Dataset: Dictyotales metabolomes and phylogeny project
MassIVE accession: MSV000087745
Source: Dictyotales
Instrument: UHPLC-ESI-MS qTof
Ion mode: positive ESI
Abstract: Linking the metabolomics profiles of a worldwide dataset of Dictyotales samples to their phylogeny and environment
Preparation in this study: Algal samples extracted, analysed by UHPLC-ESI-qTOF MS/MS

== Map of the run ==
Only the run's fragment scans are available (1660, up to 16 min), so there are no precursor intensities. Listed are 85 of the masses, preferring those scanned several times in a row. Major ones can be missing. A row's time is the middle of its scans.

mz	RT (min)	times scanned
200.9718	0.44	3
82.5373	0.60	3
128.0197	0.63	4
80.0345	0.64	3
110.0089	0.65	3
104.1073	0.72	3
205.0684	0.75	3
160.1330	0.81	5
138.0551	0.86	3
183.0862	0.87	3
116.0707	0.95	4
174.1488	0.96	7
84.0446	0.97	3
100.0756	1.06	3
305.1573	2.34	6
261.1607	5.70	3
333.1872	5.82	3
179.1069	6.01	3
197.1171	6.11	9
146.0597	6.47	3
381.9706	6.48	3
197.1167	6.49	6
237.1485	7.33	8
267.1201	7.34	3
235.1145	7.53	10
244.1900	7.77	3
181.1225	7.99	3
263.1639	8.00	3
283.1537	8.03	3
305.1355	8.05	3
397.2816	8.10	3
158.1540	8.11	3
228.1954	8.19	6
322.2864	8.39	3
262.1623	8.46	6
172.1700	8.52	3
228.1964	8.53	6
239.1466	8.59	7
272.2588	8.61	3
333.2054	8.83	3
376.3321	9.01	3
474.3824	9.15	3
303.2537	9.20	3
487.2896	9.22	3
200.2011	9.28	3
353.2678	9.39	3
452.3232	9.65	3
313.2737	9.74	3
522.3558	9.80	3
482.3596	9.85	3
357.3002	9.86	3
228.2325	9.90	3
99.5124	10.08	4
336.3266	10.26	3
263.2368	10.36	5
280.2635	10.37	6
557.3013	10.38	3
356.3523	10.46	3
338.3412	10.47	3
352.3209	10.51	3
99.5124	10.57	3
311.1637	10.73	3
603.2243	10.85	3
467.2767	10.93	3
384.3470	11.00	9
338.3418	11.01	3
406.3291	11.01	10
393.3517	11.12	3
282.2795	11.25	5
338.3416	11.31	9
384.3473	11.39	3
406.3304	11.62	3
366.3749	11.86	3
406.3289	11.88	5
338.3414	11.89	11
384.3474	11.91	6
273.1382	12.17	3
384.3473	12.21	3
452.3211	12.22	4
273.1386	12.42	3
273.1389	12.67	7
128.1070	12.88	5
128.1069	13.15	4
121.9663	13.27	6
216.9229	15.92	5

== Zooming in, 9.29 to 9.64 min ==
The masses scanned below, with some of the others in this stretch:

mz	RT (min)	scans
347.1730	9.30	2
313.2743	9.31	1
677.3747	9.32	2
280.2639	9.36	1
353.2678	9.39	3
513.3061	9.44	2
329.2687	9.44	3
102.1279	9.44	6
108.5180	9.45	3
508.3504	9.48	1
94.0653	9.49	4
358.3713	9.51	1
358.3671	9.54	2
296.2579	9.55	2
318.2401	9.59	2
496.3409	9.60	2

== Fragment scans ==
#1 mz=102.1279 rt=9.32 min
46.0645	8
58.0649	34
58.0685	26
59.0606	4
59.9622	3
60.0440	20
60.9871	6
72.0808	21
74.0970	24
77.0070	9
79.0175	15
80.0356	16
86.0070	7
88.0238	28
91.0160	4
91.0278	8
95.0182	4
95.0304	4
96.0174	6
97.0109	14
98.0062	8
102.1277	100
Likely formula C6H15N ([M+H]+, ion C6H16N+).

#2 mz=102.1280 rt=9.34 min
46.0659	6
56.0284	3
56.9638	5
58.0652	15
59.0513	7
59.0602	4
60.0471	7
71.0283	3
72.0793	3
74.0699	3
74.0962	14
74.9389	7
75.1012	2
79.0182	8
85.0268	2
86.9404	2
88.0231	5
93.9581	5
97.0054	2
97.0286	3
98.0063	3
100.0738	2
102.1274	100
The ion is C6H16N+. A better scan would help confirm this.

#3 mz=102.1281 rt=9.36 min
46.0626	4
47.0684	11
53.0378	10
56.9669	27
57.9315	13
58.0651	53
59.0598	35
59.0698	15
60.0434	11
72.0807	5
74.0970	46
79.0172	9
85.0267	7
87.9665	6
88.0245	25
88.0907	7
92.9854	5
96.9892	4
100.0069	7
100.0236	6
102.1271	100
[M+H]+ of C6H15N, probably Triethylamine, CCN(CC)CC.

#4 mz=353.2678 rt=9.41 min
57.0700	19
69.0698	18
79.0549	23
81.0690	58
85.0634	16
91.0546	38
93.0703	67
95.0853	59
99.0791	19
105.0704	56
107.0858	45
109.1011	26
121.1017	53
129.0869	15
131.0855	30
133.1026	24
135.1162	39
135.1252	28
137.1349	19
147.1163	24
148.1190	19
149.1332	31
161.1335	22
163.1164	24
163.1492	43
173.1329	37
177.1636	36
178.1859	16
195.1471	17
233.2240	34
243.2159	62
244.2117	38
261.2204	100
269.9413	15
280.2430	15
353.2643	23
Likely formula C21H36O4 ([M+H]+, ion C21H37O4+). Confidence 0.94.
Peak formulas, by exact mass: 57.0700 = C4H9+; 69.0698 = C5H9+; 79.0549 = C6H7+; 81.0690 = C6H9+; 91.0546 = C7H7+; 93.0703 = C7H9+; 95.0853 = C7H11+; 105.0704 = C8H9+; 107.0858 = C8H11+; 109.1011 = C8H13+; 121.1017 = C9H13+; 131.0855 = C10H11+; 135.1162 = C10H15+; 147.1163 = C11H15+; 149.1332 = C11H17+; 173.1329 = C13H17+; 177.1636 = C13H21+ loss of C8H16O4; 261.2204 = C18H29O+ loss of C3H8O3; 353.2643 = C21H37O4+ precursor

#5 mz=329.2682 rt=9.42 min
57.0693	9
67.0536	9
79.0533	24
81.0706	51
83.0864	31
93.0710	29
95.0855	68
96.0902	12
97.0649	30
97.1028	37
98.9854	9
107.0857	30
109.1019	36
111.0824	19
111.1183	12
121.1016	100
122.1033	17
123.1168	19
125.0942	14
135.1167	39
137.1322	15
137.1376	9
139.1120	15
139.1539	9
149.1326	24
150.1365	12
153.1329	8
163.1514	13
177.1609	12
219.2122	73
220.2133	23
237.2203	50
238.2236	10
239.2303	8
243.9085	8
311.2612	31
Likely formula C19H36O4 ([M+H]+, ion C19H37O4+). Confidence 0.97. Likely class: Glycerolipids.
Peak formulas, by exact mass: 57.0693 = C4H9+; 67.0536 = C5H7+; 79.0533 = C6H7+; 81.0706 = C6H9+; 83.0864 = C6H11+; 95.0855 = C7H11+; 97.0649 = C6H9O+; 107.0857 = C8H11+; 109.1019 = C8H13+; 121.1016 = C9H13+; 123.1168 = C9H15+; 135.1167 = C10H15+; 137.1322 = C10H17+ loss of C9H20O4; 139.1120 = C9H15O+ loss of C10H22O3; 149.1326 = C11H17+; 237.2203 = C16H29O+ loss of C3H8O3

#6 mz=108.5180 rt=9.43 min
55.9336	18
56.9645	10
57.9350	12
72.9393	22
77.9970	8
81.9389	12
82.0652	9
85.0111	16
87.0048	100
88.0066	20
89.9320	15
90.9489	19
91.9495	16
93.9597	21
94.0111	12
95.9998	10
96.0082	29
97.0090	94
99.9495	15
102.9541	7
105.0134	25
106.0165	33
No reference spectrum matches. Formula: undetermined.

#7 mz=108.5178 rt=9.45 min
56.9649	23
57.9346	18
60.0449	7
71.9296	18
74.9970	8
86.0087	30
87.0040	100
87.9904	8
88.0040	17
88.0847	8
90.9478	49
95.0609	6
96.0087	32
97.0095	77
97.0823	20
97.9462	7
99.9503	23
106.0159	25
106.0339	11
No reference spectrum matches. Formula: undetermined.

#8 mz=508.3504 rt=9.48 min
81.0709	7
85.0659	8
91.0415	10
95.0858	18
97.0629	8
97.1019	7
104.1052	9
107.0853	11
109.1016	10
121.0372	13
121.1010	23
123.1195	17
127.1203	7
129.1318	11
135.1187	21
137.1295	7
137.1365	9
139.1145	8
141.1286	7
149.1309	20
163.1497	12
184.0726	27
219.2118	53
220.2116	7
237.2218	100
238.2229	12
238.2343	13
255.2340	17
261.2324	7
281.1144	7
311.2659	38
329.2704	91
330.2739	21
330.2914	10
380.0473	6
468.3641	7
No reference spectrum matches. Formula: undetermined. Low-mass fragments fit 121.1010 C9H13+, 109.1016 C8H13+, 107.0853 C8H11+, 97.1019 C7H13+, 95.0858 C7H11+.

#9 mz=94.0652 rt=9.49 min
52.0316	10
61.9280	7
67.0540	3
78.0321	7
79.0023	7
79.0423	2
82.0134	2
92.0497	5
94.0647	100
Likely formula C6H7N ([M+H]+, ion C6H8N+).

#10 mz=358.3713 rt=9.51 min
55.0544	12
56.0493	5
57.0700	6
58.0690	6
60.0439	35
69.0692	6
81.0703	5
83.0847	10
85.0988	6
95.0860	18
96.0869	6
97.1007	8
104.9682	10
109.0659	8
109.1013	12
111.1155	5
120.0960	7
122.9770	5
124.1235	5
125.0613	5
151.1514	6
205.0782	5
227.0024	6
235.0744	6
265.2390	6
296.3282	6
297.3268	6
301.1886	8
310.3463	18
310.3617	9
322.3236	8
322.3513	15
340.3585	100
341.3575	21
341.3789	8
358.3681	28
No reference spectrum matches. Formula: undetermined. Mass differences fit 2 H2O to 322.3513. Low-mass fragments fit 109.1013 C8H13+, 97.1007 C7H13+, 95.0860 C7H11+, 83.0847 C6H11+, 81.0703 C6H9+, 69.0692 C5H9+, 60.0439 C2H6NO+, 57.0700 C4H9+, 56.0493 C3H6N+, 55.0544 C4H7+.

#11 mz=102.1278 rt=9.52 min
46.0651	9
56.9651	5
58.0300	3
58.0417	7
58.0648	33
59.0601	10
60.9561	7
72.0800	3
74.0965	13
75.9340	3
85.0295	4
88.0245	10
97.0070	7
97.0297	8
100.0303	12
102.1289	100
[M+H]+ of C6H15N; best candidate, uncertain: Triethylamine, CCN(CC)CC.

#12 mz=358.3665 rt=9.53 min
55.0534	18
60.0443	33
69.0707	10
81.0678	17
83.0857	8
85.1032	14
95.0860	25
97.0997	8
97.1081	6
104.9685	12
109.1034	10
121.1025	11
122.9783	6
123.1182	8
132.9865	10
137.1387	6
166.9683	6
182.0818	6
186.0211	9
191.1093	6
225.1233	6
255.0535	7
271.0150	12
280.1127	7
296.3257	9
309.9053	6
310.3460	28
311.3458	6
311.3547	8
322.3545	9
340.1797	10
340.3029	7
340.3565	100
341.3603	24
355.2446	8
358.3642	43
The ion is C22H48NO2+. Confidence 0.91.
Peak formulas, by exact mass: 55.0534 = C4H7+; 60.0443 = C2H6NO+; 69.0707 = C5H9+; 83.0857 = C6H11+; 95.0860 = C7H11+; 310.3460 = C21H44N+ loss of CH4O2; 340.3565 = C22H46NO+ loss of H2O; 358.3642 = C22H48NO2+ precursor

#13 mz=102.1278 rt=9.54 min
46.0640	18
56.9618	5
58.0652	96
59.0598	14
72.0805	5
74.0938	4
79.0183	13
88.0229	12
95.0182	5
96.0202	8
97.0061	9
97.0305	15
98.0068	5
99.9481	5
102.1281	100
[M+H]+ of C6H15N; best candidate, uncertain: Triethylamine, CCN(CC)CC. Confidence 0.65. Likely class: Organonitrogen compounds.
Peak formulas, by exact mass: 58.0652 = C3H8N+ loss of C3H8; 72.0805 = C4H10N+ loss of C2H6; 102.1281 = C6H16N+ precursor
Candidates for C6H15N [M+H]+, with the chance of each: 0.65 Triethylamine, CCN(CC)CC; 0.35 other

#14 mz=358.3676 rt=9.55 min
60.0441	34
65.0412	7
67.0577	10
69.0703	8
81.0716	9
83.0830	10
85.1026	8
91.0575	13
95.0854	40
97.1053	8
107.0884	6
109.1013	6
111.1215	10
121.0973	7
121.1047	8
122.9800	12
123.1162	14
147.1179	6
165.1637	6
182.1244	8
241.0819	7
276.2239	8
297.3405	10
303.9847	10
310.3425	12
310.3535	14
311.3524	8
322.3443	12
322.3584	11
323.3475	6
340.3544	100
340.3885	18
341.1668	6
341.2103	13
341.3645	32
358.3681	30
Tentative composition C22H48NO2+.

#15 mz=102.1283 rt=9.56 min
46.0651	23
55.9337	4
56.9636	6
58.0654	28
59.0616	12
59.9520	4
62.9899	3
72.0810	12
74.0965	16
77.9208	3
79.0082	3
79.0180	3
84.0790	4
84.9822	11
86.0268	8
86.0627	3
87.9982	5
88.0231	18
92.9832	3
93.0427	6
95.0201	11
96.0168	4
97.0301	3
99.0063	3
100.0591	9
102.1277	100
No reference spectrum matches. Formula: undetermined. Mass differences fit C2H4 to 74.0965, C4H8 to 46.0651. Low-mass fragments fit 74.0965 C4H12N+, 72.0810 C4H10N+, 58.0654 C3H8N+, 46.0651 C2H8N+.

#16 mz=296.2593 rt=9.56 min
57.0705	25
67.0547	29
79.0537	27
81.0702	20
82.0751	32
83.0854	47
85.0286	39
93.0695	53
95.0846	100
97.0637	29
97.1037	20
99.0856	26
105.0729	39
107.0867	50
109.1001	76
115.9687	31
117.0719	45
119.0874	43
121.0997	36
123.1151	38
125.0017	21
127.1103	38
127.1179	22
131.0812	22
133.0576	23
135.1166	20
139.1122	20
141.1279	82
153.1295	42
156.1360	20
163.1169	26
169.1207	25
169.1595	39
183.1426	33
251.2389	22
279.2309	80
Tentative composition C18H34NO2+.

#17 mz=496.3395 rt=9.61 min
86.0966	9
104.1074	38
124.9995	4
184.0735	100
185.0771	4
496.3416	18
Lipid: LPC 16:0 (C24H50NO7P, [M+H]+).
Peak formulas, by exact mass: 86.0966 = C5H12N+; 104.1074 = C5H14NO+; 124.9995 = C2H6O4P+; 184.0735 = C5H15NO4P+; 496.3416 = C24H51NO7P+ precursor

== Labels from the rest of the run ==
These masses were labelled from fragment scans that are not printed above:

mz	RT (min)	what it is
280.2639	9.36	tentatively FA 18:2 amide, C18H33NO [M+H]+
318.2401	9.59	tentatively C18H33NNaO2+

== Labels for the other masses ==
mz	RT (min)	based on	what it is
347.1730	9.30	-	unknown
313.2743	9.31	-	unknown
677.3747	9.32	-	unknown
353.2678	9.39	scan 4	probably C21H36O4 [M+H]+
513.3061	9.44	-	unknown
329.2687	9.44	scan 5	probably C19H36O4 [M+H]+
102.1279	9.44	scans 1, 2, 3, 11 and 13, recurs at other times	likely Triethylamine, C6H15N [M+H]+, usually a lab contaminant (perhaps background, or a peak's tail)
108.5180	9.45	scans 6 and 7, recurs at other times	unknown (perhaps background, or a peak's tail)
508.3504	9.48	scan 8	unknown
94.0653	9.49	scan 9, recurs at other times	probably C6H7N [M+H]+ (perhaps background, or a peak's tail)
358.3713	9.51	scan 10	unknown
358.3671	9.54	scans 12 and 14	C22H48NO2+
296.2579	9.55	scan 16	tentatively C18H34NO2+
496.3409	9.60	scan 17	LPC 16:0, C24H50NO7P [M+H]+